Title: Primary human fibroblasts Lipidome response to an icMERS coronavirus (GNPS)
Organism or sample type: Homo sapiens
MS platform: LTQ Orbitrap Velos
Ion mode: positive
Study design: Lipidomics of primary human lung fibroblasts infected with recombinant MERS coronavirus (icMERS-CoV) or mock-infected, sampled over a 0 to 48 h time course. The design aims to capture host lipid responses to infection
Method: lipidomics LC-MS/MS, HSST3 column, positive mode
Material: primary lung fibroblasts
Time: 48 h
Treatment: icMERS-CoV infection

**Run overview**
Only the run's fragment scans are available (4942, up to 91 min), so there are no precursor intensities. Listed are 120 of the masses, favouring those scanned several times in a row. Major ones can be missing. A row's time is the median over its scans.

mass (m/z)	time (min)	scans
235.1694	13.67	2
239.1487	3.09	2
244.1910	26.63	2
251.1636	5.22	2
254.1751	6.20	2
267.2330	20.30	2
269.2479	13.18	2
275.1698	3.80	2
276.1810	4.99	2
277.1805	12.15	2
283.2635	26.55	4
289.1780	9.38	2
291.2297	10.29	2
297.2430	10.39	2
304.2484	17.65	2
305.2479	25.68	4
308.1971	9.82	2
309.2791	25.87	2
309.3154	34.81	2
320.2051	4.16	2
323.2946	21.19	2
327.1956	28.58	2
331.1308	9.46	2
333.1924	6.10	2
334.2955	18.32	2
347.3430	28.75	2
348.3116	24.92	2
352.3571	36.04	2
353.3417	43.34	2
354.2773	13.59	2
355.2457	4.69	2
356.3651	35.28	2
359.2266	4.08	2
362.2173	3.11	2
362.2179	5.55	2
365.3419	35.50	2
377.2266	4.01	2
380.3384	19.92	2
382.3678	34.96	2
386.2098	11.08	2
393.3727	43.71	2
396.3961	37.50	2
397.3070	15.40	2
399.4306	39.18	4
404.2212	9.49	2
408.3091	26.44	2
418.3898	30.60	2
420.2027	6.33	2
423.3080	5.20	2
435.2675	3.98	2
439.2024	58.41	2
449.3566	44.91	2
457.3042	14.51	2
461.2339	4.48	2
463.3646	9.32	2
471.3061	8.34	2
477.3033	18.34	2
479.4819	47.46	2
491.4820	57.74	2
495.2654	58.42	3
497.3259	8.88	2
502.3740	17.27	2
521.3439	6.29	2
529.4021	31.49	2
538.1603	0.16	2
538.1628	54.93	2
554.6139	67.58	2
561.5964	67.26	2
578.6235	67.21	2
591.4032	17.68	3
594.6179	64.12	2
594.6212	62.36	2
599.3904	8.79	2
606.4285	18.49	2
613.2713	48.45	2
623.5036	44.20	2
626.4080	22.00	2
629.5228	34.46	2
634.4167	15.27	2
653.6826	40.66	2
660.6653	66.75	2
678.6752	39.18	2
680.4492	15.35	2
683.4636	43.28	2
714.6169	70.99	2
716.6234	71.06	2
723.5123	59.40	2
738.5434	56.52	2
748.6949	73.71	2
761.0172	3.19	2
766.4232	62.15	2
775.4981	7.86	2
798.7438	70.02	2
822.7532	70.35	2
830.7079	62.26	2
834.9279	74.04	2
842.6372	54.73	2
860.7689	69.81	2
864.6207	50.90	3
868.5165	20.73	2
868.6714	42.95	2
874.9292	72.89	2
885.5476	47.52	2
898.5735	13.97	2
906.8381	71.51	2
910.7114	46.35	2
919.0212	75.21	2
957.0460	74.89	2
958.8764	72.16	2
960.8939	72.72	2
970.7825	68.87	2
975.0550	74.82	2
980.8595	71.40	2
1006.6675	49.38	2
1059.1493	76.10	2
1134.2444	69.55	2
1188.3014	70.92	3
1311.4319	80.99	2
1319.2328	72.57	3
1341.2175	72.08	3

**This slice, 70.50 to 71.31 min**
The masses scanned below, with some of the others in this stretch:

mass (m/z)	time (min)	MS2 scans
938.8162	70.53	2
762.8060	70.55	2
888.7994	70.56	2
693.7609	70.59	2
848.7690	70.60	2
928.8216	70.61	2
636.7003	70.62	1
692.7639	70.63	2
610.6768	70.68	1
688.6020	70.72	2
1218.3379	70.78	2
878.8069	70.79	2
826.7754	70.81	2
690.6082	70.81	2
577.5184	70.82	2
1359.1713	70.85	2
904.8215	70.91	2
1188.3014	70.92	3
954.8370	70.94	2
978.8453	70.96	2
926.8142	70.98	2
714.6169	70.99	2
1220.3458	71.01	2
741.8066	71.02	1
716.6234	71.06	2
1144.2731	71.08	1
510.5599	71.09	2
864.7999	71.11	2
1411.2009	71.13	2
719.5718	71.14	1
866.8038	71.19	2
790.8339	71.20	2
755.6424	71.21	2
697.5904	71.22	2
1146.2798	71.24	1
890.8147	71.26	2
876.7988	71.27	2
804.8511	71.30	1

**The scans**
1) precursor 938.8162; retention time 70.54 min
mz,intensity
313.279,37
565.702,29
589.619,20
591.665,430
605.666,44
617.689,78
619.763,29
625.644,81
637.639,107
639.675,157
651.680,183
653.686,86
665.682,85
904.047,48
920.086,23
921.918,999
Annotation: Best ion formula, uncertain: C60H108NO6+.

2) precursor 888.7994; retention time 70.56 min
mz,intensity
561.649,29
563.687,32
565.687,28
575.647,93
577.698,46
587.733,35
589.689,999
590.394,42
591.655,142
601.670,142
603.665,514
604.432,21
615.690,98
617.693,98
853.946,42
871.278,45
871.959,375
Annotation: Best ion formula, uncertain: C56H106NO6+.

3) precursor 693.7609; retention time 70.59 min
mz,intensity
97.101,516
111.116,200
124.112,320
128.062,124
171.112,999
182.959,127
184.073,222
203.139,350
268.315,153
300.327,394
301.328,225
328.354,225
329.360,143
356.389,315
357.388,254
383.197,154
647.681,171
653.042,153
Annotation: By mass alone: 124.112 C8H14N+, 111.116 C8H15+, 97.101 C7H13+.

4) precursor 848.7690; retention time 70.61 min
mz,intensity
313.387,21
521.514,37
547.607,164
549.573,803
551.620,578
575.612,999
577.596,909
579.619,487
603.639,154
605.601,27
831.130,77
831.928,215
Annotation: Best ion formula, uncertain: C53H102NO6+.

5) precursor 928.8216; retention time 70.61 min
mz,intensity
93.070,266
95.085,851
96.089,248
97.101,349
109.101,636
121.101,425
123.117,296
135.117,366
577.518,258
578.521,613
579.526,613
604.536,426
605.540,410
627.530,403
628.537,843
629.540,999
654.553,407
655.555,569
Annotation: By mass alone: 135.117 C10H15+, 123.117 C9H15+, 121.101 C9H13+, 109.101 C8H13+, 97.101 C7H13+, 95.085 C7H11+, 93.070 C7H9+.

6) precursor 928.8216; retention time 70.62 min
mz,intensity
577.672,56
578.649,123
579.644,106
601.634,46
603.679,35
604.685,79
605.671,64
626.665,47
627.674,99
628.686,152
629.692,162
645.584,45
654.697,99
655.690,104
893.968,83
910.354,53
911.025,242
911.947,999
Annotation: Best ion formula, uncertain: C59H108NO6+. What was isolated is the M+2 isotope of that ion.

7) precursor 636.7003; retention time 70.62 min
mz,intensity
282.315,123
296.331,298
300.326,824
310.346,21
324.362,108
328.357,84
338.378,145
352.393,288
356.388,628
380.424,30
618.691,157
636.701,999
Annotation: Best ion formula, uncertain: C43H90NO+.
Assigned peaks: m/z 636.701 C43H90NO+ (precursor); m/z 618.691 C43H88N+; m/z 356.388 C23H50NO+; m/z 352.393 C24H50N+; m/z 338.378 C23H48N+; m/z 328.357 C21H46NO+; m/z 324.362 C22H46N+; m/z 300.326 C19H42NO+; m/z 296.331 C20H42N+; m/z 282.315 C19H40N+

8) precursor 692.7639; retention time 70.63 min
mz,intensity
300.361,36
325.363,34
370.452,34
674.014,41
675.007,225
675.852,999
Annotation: Likely inorganic or metal-containing ion. This scan alone may not settle the call.

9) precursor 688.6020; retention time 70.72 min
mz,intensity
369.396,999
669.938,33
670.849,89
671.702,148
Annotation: Best ion formula, uncertain: C47H78NO2+. This scan alone may not settle the call.

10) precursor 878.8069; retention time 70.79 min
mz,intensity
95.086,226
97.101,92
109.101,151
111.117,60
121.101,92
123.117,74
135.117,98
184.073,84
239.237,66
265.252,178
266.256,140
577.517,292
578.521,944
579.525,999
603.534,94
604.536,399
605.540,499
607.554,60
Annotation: By mass alone: 135.117 C10H15+, 123.117 C9H15+, 121.101 C9H13+, 111.117 C8H15+, 109.101 C8H13+, 97.101 C7H13+, 95.086 C7H11+.

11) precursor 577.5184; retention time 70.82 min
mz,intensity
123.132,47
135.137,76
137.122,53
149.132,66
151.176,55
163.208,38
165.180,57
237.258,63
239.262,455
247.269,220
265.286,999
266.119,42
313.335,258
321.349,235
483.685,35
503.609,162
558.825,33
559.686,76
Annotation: Best ion formula, uncertain: C37H69O4+.

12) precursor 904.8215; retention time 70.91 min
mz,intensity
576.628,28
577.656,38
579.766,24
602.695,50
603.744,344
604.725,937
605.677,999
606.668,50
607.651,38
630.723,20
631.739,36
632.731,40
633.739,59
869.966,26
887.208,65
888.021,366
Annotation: Best ion formula, uncertain: C57H108NO6+. What was isolated is the M+2 isotope of that ion.

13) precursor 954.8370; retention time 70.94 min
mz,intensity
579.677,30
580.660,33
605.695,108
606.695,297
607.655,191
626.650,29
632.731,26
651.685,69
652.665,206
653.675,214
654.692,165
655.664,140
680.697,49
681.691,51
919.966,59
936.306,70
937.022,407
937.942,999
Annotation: Best ion formula, uncertain: C61H110NO6+. What was isolated is the M+2 isotope of that ion.

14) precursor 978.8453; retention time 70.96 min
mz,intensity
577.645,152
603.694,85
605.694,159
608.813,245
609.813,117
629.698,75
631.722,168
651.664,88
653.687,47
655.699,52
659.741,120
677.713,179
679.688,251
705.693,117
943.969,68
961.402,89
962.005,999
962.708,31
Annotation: Best ion formula, uncertain: C63H112NO6+.

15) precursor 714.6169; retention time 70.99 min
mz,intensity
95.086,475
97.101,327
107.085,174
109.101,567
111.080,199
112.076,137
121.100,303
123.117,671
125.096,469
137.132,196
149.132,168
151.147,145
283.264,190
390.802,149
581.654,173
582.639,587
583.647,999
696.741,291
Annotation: Best ion formula, uncertain: C49H80NO2+.
Assigned peaks: m/z 283.264 C18H35O2+; m/z 149.132 C11H17+; m/z 137.132 C10H17+; m/z 125.096 C8H13O+; m/z 123.117 C9H15+; m/z 121.100 C9H13+; m/z 111.080 C7H11O+; m/z 109.101 C8H13+; m/z 107.085 C8H11+; m/z 97.101 C7H13+; m/z 95.086 C7H11+

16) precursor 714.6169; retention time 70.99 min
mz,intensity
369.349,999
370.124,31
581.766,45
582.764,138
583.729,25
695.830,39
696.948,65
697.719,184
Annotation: Level 3: CE 22:6 | C49H76O2 | [M+NH4]+.

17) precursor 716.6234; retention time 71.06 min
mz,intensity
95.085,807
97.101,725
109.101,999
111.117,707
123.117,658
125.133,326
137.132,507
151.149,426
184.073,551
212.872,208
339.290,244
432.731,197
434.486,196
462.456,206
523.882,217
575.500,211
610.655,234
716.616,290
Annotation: By mass alone: 151.149 C11H19+, 125.133 C9H17+, 123.117 C9H15+, 111.117 C8H15+, 109.101 C8H13+, 97.101 C7H13+, 95.085 C7H11+.

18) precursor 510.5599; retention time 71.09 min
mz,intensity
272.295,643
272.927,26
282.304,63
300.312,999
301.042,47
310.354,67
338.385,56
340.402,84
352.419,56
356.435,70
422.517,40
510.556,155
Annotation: Composition C34H72NO+; not identified further. This scan alone may not settle the call. Much of the strong signal is not assigned to this ion.

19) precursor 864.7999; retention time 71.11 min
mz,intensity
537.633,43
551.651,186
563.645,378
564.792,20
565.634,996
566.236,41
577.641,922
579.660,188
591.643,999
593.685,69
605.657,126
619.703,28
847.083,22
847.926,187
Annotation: Composition C54H106NO6+; not identified further. This scan alone may not settle the call.

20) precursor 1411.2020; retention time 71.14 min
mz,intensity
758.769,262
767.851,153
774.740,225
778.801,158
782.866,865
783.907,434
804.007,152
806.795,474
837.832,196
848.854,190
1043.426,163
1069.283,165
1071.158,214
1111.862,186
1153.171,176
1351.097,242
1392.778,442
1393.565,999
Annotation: Best ion formula, uncertain: C98H156NO4+. Another ion of the same compound would help confirm this. Much of the strong signal is not assigned to this ion.

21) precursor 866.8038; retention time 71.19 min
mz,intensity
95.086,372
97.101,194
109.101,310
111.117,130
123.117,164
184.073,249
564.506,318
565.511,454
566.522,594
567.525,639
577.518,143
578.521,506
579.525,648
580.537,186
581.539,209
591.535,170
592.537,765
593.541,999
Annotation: By mass alone: 123.117 C9H15+, 111.117 C8H15+, 109.101 C8H13+, 97.101 C7H13+, 95.086 C7H11+.

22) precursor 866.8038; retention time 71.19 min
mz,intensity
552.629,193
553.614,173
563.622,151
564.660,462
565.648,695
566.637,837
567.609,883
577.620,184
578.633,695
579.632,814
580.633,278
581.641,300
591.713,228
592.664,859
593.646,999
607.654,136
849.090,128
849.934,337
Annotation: Best ion formula, uncertain: C54H106NO6+. What was isolated is the M+2 isotope of that ion.

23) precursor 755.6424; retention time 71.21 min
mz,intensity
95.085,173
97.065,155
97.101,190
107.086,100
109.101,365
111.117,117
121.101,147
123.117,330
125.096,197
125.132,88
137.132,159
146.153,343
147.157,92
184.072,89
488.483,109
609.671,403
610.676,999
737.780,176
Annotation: By mass alone: 146.153 C8H20NO+, 137.132 C10H17+, 125.132 C9H17+, 125.096 C8H13O+, 123.117 C9H15+, 121.101 C9H13+, 111.117 C8H15+, 109.101 C8H13+, 107.086 C8H11+, 97.101 C7H13+, 95.085 C7H11+.

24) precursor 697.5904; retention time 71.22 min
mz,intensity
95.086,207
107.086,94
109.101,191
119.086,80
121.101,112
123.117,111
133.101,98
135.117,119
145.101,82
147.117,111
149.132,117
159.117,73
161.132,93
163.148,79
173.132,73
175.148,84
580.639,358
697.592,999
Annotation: By mass alone: 173.132 C13H17+, 163.148 C12H19+, 161.132 C12H17+, 159.117 C12H15+, 149.132 C11H17+, 147.117 C11H15+, 145.101 C11H13+, 135.117 C10H15+, 133.101 C10H13+, 123.117 C9H15+, 121.101 C9H13+, 119.086 C9H11+, 109.101 C8H13+, 107.086 C8H11+, 95.086 C7H11+.

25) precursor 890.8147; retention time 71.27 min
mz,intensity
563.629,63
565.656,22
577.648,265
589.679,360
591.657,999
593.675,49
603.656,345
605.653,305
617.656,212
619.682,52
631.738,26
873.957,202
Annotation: Best ion formula, uncertain: C56H108NO6+. This scan alone may not settle the call.

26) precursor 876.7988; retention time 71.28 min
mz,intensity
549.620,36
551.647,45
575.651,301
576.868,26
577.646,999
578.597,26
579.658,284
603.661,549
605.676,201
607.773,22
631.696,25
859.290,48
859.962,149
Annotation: Composition C55H106NO6+; not identified further. This scan alone may not settle the call.

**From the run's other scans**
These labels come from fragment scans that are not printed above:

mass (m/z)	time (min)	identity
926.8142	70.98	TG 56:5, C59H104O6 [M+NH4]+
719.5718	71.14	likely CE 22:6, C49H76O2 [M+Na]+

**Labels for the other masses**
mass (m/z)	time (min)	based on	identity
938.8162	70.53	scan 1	tentatively C60H108NO6+
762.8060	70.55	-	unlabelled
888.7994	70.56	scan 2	tentatively C56H106NO6+
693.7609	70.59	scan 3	unlabelled
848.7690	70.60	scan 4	tentatively C53H102NO6+
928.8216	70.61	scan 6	perhaps an isotope peak of C59H108NO6+
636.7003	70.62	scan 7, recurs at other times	tentatively C43H90NO+ (perhaps background, or a peak's tail)
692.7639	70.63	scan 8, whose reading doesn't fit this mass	unlabelled
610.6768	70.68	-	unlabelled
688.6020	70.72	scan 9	tentatively C47H78NO2+
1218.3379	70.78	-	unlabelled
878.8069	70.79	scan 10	unlabelled
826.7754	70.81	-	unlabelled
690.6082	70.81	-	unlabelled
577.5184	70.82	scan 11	tentatively C37H69O4+
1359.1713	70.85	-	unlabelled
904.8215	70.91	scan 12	perhaps an isotope peak of C57H108NO6+
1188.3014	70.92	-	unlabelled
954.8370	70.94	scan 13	perhaps an isotope peak of C61H110NO6+
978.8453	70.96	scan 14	tentatively C63H112NO6+
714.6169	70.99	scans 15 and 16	CE 22:6, C49H76O2 [M+NH4]+
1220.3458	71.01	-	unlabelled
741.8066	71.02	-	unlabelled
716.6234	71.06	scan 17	unlabelled
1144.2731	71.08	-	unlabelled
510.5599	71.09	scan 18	probably C34H72NO+ (the spectrum may be mixed)
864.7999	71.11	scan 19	probably C54H106NO6+
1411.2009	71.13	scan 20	tentatively C98H156NO4+ (the spectrum may be mixed)
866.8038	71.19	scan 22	perhaps an isotope peak of C54H106NO6+
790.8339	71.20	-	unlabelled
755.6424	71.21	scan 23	unlabelled
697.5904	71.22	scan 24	unlabelled
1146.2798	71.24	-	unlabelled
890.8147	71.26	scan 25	tentatively C56H108NO6+
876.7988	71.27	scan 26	probably C55H106NO6+
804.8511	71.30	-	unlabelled